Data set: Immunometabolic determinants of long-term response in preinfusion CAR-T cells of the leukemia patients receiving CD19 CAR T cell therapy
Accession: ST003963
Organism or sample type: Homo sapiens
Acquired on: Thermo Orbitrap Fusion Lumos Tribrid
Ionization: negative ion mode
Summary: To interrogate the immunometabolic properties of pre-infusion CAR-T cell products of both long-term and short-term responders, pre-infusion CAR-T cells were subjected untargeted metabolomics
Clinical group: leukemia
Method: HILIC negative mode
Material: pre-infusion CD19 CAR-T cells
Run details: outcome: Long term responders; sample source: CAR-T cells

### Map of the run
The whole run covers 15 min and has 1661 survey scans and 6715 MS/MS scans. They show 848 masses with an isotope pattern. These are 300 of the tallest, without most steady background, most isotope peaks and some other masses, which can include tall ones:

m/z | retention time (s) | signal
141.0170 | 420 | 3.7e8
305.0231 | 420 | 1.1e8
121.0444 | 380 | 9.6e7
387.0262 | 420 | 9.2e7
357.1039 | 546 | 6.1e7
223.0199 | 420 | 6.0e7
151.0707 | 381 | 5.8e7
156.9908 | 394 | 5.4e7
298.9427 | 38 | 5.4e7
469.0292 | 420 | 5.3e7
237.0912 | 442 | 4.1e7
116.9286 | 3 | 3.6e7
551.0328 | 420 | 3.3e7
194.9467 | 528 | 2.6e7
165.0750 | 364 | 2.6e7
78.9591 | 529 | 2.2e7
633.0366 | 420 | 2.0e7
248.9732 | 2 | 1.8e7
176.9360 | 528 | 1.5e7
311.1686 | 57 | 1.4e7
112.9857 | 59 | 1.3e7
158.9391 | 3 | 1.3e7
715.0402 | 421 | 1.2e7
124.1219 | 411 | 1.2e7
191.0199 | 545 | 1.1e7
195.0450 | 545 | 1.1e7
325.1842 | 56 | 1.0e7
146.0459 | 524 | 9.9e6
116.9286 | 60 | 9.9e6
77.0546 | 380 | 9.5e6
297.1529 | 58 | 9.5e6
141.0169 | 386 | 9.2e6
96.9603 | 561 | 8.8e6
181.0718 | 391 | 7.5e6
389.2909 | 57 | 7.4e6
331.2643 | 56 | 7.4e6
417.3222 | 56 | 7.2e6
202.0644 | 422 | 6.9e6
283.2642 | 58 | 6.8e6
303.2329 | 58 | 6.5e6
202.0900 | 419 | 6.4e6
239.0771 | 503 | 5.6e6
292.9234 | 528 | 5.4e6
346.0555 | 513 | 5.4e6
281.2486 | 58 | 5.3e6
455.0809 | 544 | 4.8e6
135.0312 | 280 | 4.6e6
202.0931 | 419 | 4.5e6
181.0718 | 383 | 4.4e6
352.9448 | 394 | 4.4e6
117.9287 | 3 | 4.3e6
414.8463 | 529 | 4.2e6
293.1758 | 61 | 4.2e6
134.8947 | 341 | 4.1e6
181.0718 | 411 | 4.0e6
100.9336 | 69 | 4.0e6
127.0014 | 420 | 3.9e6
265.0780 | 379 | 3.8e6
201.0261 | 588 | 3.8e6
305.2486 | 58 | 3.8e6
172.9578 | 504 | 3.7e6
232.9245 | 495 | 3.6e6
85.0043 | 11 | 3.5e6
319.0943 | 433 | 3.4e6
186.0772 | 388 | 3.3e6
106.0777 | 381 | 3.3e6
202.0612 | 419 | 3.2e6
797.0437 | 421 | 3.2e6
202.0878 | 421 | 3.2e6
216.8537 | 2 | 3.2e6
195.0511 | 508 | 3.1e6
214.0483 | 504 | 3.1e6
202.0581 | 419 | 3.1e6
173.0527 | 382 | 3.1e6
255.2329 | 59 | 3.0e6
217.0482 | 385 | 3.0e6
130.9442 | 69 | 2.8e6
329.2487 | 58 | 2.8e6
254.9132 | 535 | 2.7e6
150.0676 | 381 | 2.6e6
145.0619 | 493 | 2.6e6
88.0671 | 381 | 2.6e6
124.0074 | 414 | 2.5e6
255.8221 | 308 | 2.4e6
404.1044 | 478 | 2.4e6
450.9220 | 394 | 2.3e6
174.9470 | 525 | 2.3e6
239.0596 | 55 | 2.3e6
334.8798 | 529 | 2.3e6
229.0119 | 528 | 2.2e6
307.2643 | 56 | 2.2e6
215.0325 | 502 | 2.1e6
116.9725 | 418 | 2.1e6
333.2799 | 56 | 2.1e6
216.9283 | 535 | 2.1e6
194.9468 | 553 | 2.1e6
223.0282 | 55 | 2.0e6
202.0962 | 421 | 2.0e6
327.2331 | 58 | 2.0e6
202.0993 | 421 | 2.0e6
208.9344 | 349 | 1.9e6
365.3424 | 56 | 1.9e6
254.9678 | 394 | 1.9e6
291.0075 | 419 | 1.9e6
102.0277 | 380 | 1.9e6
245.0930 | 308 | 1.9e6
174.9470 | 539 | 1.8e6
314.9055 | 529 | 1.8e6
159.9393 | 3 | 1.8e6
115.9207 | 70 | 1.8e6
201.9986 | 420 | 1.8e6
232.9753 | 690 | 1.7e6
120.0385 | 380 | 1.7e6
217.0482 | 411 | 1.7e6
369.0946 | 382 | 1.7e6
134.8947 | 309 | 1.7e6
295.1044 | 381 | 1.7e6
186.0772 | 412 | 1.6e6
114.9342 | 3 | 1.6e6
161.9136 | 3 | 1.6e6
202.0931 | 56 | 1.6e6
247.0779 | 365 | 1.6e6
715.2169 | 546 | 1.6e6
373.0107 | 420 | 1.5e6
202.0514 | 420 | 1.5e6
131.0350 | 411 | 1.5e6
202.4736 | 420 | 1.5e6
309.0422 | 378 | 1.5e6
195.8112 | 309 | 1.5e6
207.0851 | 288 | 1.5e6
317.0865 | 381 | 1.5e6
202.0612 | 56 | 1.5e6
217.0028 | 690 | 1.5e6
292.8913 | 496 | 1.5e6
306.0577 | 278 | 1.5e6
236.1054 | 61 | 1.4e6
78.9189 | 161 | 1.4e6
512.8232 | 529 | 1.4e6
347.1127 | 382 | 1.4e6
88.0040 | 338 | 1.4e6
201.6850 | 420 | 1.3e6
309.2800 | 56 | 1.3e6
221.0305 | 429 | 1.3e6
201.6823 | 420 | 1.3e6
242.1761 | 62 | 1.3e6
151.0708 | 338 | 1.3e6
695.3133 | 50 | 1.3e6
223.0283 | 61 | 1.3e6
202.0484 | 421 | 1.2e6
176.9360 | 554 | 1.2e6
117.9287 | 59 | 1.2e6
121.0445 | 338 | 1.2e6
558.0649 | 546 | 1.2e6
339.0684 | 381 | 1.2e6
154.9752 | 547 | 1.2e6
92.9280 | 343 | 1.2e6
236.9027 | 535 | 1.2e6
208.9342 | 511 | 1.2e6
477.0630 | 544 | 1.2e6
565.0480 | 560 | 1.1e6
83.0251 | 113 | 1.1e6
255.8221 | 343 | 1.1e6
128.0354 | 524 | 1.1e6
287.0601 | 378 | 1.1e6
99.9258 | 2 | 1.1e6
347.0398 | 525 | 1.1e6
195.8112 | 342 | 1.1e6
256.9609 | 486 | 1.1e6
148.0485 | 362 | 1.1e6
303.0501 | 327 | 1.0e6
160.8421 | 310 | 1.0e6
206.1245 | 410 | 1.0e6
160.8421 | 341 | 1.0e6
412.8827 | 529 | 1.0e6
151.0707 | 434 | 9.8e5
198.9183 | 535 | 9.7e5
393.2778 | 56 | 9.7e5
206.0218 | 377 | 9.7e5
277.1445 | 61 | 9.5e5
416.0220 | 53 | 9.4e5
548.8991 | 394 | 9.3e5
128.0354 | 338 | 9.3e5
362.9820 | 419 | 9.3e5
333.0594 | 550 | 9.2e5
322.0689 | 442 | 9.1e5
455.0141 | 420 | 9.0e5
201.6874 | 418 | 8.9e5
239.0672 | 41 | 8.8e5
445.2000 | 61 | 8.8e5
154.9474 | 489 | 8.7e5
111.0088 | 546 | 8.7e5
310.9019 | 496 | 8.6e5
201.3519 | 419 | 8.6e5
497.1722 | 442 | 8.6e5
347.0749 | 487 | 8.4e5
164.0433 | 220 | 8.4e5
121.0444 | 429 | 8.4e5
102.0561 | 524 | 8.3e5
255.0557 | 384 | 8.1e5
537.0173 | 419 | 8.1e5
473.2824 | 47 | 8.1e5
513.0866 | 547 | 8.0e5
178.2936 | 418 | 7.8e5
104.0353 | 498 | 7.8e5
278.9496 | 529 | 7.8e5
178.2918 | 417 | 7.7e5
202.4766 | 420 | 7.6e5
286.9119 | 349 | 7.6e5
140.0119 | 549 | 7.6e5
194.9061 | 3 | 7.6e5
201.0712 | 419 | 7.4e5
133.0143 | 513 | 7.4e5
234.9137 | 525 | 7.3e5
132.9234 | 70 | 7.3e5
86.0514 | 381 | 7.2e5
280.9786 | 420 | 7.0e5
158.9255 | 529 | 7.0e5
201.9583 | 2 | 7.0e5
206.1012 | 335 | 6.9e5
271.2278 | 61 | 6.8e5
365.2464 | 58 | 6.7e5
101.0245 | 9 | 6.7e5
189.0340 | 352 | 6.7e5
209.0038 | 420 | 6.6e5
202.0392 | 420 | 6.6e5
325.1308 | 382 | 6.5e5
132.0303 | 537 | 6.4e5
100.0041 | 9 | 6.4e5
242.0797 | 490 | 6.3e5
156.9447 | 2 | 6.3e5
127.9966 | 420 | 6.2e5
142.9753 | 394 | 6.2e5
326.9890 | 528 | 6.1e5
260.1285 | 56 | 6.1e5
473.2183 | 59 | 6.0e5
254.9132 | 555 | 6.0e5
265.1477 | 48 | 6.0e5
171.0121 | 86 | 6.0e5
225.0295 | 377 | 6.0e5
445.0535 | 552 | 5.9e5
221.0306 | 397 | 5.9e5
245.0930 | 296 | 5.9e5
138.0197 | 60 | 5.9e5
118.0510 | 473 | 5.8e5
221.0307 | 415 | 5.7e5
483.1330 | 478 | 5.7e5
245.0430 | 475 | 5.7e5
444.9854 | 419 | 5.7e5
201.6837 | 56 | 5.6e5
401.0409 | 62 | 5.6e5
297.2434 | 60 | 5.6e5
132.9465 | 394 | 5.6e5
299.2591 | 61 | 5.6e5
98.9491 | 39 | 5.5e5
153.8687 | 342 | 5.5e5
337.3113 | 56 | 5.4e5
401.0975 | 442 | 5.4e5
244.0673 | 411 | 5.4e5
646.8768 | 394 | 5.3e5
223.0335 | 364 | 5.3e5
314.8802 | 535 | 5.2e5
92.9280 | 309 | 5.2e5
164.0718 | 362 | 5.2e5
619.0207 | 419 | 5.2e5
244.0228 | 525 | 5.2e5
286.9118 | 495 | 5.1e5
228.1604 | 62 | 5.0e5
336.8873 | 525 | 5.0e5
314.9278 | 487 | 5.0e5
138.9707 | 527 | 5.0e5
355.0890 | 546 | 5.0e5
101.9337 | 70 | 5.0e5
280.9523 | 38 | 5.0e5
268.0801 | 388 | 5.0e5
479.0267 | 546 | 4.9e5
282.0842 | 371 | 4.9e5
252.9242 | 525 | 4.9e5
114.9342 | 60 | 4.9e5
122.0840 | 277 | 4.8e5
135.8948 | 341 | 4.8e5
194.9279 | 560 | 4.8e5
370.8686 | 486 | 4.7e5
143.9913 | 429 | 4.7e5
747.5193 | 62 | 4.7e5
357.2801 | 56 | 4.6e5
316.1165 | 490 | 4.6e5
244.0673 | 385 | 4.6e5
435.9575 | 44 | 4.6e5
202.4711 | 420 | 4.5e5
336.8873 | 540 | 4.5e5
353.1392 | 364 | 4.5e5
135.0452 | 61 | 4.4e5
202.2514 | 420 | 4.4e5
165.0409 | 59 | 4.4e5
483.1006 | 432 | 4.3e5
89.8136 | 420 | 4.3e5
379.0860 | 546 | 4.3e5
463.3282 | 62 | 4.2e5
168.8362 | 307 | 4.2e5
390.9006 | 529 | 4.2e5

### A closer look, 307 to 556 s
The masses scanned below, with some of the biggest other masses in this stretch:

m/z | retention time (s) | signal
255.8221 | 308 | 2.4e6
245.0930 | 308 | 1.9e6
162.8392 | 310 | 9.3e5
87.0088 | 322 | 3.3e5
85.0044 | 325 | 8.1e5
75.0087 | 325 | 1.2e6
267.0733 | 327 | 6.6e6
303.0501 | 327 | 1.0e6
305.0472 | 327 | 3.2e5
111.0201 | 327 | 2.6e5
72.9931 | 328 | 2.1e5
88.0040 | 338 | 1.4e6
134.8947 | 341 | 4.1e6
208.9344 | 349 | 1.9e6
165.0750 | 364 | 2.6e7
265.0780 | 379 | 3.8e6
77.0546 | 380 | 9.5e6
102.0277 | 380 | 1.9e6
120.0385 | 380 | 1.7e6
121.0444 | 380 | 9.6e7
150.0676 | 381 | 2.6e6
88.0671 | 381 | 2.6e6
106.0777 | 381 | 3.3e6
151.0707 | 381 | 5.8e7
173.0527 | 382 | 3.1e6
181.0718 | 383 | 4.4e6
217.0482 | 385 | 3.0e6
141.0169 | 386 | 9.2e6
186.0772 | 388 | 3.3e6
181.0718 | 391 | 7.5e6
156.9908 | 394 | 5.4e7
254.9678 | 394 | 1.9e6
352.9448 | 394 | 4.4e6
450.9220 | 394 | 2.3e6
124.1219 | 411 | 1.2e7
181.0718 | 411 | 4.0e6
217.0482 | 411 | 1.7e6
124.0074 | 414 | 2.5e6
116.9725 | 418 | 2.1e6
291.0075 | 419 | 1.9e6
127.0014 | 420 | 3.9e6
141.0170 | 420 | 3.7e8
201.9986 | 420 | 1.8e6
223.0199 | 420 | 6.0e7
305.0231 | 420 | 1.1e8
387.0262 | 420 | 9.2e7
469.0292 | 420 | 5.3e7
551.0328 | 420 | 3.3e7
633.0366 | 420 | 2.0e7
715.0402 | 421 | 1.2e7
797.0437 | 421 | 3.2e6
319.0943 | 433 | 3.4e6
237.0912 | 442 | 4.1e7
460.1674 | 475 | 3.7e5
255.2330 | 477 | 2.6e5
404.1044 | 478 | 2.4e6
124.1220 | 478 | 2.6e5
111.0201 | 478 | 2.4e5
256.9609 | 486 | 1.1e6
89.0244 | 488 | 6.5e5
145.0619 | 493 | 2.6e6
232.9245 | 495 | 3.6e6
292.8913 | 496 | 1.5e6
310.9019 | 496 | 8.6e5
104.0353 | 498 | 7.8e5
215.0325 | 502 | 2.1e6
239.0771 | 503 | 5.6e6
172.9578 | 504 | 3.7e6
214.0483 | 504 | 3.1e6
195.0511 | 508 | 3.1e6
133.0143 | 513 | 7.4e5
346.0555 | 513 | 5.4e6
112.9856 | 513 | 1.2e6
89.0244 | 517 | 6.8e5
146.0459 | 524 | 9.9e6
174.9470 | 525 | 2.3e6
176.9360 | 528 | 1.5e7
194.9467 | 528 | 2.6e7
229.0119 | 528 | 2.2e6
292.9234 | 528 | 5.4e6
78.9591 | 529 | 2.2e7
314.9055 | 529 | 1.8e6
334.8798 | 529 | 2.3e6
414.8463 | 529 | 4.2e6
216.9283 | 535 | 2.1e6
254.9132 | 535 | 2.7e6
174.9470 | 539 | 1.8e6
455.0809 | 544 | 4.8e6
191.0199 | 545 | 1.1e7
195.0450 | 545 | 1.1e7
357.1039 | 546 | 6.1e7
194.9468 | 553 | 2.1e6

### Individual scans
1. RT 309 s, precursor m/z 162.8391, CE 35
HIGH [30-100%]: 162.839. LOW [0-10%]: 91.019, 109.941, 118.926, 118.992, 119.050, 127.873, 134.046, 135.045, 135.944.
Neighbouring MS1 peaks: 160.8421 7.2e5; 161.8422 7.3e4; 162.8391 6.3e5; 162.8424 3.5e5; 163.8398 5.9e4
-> No confident match or formula.

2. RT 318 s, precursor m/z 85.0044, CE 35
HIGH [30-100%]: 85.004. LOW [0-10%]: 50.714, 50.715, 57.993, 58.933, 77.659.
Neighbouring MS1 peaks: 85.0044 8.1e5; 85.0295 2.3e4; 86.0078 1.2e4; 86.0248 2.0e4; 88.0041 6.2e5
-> Ion C2HN2O2-, likely [M-H]- of C2H2N2O2; structure open. A better scan would help confirm this.
Peaks:
- 85.004 = precursor
- 57.993 = CNO2-

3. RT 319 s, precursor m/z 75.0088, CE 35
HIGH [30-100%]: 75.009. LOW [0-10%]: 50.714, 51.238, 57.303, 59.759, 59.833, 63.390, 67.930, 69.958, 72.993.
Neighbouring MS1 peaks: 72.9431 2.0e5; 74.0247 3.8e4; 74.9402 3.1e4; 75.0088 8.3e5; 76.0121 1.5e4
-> Ion C2H3O3-, likely [M-H]- of C2H4O3; structure open.

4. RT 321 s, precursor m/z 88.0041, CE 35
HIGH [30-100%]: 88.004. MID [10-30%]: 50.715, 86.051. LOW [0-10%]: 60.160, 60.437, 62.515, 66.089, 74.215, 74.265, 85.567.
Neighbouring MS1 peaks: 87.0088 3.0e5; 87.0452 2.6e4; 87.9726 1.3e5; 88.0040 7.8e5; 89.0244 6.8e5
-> Ion formula C2H2NO3-; adduct and structure open. A better scan would help confirm this.

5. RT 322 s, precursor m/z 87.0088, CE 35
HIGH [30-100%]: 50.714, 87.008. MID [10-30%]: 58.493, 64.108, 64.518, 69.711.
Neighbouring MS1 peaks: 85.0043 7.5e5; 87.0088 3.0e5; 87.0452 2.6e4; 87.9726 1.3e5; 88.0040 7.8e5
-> Ion formula C3H3O3-; adduct and structure open. A better scan would help confirm this.

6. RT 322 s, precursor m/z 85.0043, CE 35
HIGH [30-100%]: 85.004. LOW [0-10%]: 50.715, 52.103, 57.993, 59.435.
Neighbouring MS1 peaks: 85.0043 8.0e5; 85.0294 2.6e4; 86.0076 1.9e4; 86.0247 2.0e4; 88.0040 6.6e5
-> Ion formula C2HN2O2-; adduct and structure open. A better scan would help confirm this.

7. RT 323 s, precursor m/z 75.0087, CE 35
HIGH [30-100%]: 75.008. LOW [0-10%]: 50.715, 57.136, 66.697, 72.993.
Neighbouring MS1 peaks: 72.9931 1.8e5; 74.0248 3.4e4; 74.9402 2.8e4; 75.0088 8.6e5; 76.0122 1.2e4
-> Ion formula C2H3O3-; adduct and structure open. A better scan would help confirm this.

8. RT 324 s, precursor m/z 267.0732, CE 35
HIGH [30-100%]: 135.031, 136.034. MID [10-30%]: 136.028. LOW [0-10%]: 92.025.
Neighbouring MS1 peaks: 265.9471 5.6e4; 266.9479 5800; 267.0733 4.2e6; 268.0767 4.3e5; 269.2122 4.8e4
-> [M-H]- of C10H12N4O5; probably Inosine, O=c1nc[nH]c2c1ncn2C1OC(CO)C(O)C1O or a near isomer. Likely class: Purine nucleosides.
Candidates for C10H12N4O5 [M-H]-, with the chance of each:
- Inosine, O=c1nc[nH]c2c1ncn2C1OC(CO)C(O)C1O: 32%
- 2-(hydroxymethyl)-5-(7H-purin-6-yloxy)oxolane-3,4-diol, OCC1OC(Oc2ncnc3nc[nH]c23)C(O)C1O: 4%
- something else: 64%
Peaks:
- 136.028 = C6H4N2O2-•
- 135.031 = C5H3N4O-
- 92.025 = C4H2N3-

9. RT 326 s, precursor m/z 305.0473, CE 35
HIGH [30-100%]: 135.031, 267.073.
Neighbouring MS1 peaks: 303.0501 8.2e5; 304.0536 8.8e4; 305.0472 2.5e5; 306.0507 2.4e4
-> Likely Inosine, O=c1nc[nH]c2c1ncn2C1OC(CO)C(O)C1O (C10H12N4O5, [M+Cl]-). What was isolated is the M+2 isotope of that ion.

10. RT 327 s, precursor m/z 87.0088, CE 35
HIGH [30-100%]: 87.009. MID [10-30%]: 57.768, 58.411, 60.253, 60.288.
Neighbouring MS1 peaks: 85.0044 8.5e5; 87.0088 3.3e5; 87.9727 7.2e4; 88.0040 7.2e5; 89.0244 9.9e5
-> Ion formula C3H3O3-; adduct and structure open. A better scan would help confirm this.

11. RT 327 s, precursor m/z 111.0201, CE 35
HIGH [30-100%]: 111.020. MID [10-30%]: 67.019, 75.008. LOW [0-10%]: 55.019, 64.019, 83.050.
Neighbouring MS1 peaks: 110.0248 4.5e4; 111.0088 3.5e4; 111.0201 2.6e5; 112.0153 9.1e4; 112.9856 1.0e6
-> Tentative composition C4H3N2O2-.

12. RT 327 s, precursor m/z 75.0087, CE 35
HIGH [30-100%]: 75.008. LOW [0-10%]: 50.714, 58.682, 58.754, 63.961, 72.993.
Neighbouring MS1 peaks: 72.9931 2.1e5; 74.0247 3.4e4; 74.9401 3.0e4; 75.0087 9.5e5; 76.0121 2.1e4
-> Ion formula C2H3O3-; adduct and structure open. A better scan would help confirm this.

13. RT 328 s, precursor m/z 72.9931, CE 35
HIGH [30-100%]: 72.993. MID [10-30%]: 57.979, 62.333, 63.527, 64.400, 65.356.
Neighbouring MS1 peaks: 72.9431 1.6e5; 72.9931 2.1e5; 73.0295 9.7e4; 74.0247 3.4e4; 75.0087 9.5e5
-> Ion formula C2HO3-; adduct and structure open. A better scan would help confirm this. The spectrum may be mixed.

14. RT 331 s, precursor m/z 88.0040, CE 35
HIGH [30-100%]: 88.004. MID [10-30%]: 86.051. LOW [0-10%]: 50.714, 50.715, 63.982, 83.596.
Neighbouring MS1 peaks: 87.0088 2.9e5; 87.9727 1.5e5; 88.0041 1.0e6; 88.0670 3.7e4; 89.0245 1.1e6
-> Ion formula C2H2NO3-; adduct and structure open. A better scan would help confirm this.

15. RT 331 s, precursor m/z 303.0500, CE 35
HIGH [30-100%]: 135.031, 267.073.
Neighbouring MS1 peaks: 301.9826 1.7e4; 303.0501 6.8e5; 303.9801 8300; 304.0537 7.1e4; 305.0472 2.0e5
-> Comes out with scan 8, and together they fit one molecule, C10H12N4O5, as [M-H]- there and [M+Cl]- here. Likely Inosine, O=c1nc[nH]c2c1ncn2C1OC(CO)C(O)C1O (C10H12N4O5, [M+Cl]-).
Candidates for C10H12N4O5 [M+Cl]-, with the chance of each:
- Inosine, O=c1nc[nH]c2c1ncn2C1OC(CO)C(O)C1O: 78%
- something else: 22%
Peaks:
- 267.073 = C10H11N4O5-
- 135.031 = C5H3N4O-

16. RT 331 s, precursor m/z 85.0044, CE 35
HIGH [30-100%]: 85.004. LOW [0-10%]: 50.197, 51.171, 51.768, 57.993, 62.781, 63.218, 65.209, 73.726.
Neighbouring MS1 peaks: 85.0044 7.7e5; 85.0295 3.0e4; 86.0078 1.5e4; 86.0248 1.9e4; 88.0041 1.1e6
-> Ion formula C2HN2O2-; adduct and structure open. A better scan would help confirm this.

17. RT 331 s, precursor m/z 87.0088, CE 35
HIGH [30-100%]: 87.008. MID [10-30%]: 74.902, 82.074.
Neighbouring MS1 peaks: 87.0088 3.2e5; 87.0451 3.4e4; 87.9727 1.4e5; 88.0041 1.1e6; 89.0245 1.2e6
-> Ion formula C3H3O3-; adduct and structure open. A better scan would help confirm this.

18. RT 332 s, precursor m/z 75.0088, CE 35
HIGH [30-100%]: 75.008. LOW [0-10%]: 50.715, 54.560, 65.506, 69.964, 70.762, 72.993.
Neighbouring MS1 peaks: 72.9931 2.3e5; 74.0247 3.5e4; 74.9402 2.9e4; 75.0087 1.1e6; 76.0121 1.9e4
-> Ion formula C2H3O3-; adduct and structure open. A better scan would help confirm this.

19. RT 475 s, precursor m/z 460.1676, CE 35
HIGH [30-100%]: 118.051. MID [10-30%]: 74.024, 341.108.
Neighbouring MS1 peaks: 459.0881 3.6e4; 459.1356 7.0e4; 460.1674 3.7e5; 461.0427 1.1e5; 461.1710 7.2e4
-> Tentative composition C16H30NO14-.
Peaks:
- 341.108 = C12H21O11-
- 118.051 = C4H8NO3-
- 74.024 = C2H4NO2-

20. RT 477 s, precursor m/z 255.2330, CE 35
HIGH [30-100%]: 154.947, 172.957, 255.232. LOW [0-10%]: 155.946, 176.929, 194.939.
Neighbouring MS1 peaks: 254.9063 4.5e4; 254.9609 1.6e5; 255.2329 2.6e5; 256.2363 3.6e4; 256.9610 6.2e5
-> Ion formula C16H31O2-; adduct and structure open.

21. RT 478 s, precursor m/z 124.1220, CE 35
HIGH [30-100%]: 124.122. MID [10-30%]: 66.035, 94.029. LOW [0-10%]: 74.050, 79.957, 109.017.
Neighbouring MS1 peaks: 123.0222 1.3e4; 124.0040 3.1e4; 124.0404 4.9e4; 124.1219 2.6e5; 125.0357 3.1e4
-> Unassigned.

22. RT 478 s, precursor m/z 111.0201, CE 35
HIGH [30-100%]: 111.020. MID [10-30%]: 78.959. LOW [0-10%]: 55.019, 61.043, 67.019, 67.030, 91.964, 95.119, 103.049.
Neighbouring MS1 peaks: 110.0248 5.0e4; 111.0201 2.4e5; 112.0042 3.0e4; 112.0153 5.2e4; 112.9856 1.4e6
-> Ion formula C4H3N2O2-; adduct and structure open.

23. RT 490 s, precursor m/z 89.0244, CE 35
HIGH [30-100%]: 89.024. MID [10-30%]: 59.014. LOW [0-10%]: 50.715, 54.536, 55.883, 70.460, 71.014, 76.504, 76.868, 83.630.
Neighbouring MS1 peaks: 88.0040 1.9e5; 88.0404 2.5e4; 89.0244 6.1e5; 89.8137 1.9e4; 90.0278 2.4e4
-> Ion C3H5O3-, likely [M-H]- of C3H6O3; structure open. Likely class: Organooxygen compounds.
Candidates for C3H6O3 [M-H]-, with the chance of each:
- Glyceraldehyde, O=CC(O)CO: 18%
- 3-hydroxypropionic acid, O=C(O)CCO: 16%
- Lactic acid, CC(O)C(=O)O: 5%
- something else: 61%
Peaks:
- 89.024 = precursor
- 71.014 = C3H3O2-
- 59.014 = C2H3O2-

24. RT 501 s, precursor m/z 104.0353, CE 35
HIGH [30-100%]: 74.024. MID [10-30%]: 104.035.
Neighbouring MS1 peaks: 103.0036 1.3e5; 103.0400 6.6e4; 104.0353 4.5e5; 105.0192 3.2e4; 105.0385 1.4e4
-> Ion C3H6NO3-, likely [M-H]- of C3H7NO3; structure open.
Candidates for C3H7NO3 [M-H]-, with the chance of each:
- SERINE, NC(CO)C(=O)O: 41%
- something else: 59%
Peaks:
- 104.035 = precursor
- 74.024 = C2H4NO2-

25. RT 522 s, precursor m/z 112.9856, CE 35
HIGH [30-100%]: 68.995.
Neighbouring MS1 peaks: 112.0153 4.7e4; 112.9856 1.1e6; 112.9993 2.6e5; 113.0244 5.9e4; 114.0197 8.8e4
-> Tentatively Trifluoroacetic acid, O=C(O)C(F)(F)F (C2HF3O2, [M-H]-). Likely class: Carboxylic acids and derivatives. A better scan would help confirm this.
Candidates for C2HF3O2 [M-H]-, with the chance of each:
- Trifluoroacetic acid, O=C(O)C(F)(F)F: 55%
- 2,2-difluoro-2-hydroxyacetyl fluoride, O=C(F)C(O)(F)F: 9%
- 3,3,4-trifluorodioxetane, FC1OOC1(F)F: 3%
- something else: 33%
Peaks:
- 68.995 = CF3-

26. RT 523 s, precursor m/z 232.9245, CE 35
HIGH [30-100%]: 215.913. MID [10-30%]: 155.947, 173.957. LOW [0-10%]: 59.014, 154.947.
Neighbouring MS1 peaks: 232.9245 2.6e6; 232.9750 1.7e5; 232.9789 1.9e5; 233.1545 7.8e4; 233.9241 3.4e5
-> Reads as inorganic or metal-containing ion.

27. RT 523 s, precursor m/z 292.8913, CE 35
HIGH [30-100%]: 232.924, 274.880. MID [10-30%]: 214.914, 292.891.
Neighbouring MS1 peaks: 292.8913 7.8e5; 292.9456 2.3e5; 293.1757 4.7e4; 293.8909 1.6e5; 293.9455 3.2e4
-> Reads as inorganic or metal-containing ion.

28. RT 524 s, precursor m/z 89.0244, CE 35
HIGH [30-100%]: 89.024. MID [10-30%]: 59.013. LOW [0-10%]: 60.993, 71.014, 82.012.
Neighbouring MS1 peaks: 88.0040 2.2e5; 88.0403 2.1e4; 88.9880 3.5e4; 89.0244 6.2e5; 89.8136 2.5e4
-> Ion C3H5O3-, likely [M-H]- of C3H6O3; structure open.
Candidates for C3H6O3 [M-H]-, with the chance of each:
- 3-hydroxypropionic acid, O=C(O)CCO: 49%
- Dihydroxyacetone, O=C(CO)CO: 14%
- oxetane-2,2-diol, OC1(O)CCO1: 3%
- something else: 34%
Peaks:
- 89.024 = precursor
- 71.014 = C3H3O2-
- 60.993 = CHO3-
- 59.013 = C2H3O2-

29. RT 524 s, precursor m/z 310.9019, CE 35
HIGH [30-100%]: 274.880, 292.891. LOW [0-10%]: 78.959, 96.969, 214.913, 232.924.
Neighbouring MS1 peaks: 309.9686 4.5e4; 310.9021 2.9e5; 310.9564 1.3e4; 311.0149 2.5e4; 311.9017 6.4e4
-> Reads as inorganic or metal-containing ion.

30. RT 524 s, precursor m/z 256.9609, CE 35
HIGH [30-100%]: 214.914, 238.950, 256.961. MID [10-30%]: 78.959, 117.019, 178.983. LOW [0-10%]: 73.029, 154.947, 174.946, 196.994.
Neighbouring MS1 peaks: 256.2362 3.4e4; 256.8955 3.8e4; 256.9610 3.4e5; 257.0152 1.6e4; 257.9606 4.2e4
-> Reads as inorganic or metal-containing ion.

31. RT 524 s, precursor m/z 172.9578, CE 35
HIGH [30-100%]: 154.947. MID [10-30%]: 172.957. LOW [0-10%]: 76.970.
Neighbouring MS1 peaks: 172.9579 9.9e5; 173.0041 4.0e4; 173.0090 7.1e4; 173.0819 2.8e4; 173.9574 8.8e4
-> Reads as inorganic or metal-containing ion.

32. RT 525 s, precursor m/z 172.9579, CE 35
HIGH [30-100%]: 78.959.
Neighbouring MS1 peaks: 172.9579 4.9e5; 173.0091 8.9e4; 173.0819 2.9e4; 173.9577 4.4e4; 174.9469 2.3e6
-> Reads as inorganic or metal-containing ion. A better scan would help confirm this.

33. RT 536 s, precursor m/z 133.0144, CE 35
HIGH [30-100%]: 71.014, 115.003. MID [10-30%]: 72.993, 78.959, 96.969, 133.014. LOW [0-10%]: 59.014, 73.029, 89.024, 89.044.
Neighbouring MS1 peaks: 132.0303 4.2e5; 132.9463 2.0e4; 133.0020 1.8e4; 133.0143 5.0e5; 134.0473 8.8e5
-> Ion formula C4H5O5-; adduct and structure open. Possibly formed in the source.
Peaks:
- 133.014 = precursor
- 115.003 = C4H3O4-
- 89.024 = C3H5O3-
- 72.993 = C2HO3-
- 71.014 = C3H3O2-
- 59.014 = C2H3O2-

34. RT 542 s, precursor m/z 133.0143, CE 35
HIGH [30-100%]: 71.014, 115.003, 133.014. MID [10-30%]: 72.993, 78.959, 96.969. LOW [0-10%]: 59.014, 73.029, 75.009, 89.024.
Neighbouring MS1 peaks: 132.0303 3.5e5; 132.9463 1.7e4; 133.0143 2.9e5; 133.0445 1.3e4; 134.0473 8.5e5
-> Ion formula C4H5O5-; adduct and structure open. Possibly formed in the source.
Peaks:
- 133.014 = precursor
- 115.003 = C4H3O4-
- 89.024 = C3H5O3-
- 75.009 = C2H3O3-
- 72.993 = C2HO3-
- 71.014 = C3H3O2-
- 59.014 = C2H3O2-

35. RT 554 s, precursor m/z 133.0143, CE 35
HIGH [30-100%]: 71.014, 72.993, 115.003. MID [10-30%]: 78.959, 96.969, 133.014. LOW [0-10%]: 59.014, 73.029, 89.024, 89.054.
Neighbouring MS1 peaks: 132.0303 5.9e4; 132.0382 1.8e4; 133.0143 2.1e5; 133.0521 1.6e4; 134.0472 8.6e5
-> Ion formula C4H5O5-; adduct and structure open. Possibly formed in the source.
Peaks:
- 133.014 = precursor
- 115.003 = C4H3O4-
- 89.024 = C3H5O3-
- 72.993 = C2HO3-
- 71.014 = C3H3O2-
- 59.014 = C2H3O2-

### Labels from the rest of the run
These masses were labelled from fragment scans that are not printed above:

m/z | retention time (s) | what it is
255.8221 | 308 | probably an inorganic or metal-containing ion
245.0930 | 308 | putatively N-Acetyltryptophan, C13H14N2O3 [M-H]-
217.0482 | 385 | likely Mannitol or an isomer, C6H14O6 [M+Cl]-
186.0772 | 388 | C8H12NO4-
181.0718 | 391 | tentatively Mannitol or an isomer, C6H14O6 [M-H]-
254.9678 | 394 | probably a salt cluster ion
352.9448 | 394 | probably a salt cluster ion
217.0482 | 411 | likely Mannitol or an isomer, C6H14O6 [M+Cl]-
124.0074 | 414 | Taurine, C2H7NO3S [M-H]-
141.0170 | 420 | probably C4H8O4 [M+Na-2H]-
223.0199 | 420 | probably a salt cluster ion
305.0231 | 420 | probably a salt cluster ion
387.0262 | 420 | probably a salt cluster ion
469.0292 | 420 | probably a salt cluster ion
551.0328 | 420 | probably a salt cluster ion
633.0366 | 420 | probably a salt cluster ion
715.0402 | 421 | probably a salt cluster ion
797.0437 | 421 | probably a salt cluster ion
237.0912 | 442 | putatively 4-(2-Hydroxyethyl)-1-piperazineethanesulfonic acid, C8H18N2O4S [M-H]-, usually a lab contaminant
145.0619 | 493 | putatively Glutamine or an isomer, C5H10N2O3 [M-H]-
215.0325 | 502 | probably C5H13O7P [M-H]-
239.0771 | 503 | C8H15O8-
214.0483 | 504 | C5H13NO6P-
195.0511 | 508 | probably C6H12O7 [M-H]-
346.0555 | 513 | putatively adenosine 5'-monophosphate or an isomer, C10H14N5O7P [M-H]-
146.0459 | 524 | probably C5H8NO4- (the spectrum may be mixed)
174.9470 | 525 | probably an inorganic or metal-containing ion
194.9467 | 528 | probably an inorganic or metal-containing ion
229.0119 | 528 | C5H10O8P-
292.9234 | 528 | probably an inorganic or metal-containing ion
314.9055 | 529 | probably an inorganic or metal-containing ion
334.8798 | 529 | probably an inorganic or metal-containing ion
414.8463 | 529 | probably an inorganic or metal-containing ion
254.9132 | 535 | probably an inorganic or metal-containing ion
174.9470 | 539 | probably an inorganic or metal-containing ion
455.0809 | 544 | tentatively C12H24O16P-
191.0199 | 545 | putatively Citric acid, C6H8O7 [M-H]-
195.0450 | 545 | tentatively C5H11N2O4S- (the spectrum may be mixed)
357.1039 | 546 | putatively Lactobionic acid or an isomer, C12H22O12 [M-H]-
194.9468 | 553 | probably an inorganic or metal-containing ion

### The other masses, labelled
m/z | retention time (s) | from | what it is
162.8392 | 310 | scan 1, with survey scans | probably an isotope peak of 160.8421
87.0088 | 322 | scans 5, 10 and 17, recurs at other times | probably C3H3O3- (perhaps background, or a peak's tail)
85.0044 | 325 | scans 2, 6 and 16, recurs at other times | probably C2H2N2O2 [M-H]- (perhaps background, or a peak's tail)
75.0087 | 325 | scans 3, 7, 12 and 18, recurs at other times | probably C2H4O3 [M-H]- (perhaps background, or a peak's tail)
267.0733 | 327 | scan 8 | likely Inosine or an isomer, C10H12N4O5 [M-H]-
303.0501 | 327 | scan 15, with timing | probably [M+Cl]- of the molecule that gives 267.0733 (likely Inosine or an isomer)
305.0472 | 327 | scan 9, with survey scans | probably an isotope peak of 303.0501
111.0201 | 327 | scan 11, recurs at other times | tentatively C4H3N2O2- (perhaps background, or a peak's tail)
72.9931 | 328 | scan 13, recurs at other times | probably C2HO3- (the spectrum may be mixed) (perhaps background, or a peak's tail)
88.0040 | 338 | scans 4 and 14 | probably C2H2NO3-
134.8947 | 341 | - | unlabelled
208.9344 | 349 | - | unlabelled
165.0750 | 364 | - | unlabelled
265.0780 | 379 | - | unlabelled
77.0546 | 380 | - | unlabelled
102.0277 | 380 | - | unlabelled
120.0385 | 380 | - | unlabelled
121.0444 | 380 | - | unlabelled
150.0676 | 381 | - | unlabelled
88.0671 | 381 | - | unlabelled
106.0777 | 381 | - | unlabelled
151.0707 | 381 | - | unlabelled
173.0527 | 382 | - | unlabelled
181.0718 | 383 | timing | probably [M-H]- of the molecule that gives 217.0482 (likely Mannitol or an isomer)
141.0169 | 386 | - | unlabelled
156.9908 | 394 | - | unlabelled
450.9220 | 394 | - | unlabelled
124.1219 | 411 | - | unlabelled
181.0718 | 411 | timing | probably [M-H]- of the molecule that gives 217.0482 (likely Mannitol or an isomer)
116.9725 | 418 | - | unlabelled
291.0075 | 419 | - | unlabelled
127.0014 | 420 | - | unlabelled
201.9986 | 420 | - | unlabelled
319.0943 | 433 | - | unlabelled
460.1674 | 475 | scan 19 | tentatively C16H30NO14-
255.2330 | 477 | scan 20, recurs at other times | probably C16H31O2- (perhaps background, or a peak's tail)
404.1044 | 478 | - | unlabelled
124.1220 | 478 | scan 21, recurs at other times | unlabelled (perhaps background, or a peak's tail)
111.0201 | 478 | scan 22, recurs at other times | probably C4H3N2O2- (perhaps background, or a peak's tail)
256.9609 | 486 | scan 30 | probably an inorganic or metal-containing ion
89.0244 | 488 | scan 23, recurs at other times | probably C3H6O3 [M-H]- (perhaps background, or a peak's tail)
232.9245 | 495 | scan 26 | probably an inorganic or metal-containing ion
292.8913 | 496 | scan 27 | probably an inorganic or metal-containing ion
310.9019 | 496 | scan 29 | probably an inorganic or metal-containing ion
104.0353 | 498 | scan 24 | probably C3H7NO3 [M-H]-
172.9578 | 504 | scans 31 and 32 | probably an inorganic or metal-containing ion
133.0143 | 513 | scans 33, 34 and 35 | C4H5O5-
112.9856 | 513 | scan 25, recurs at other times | tentatively Trifluoroacetic acid, C2HF3O2 [M-H]-, usually a lab contaminant (perhaps background, or a peak's tail)
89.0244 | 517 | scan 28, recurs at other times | probably C3H6O3 [M-H]- (perhaps background, or a peak's tail)
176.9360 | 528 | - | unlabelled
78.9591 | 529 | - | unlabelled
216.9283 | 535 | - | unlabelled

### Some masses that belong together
- At 327 s, 2 masses probably come from one molecule, likely Inosine or an isomer (C10H12N4O5): 267.0733 [M-H]- and 303.0501 [M+Cl]-.
- At 385 s, 2 masses probably come from one molecule, likely Mannitol or an isomer (C6H14O6): 217.0482 [M+Cl]- and 181.0718 [M-H]-.
- At 411 s, 2 masses probably come from one molecule, likely Mannitol or an isomer (C6H14O6): 217.0482 [M+Cl]- and 181.0718 [M-H]-.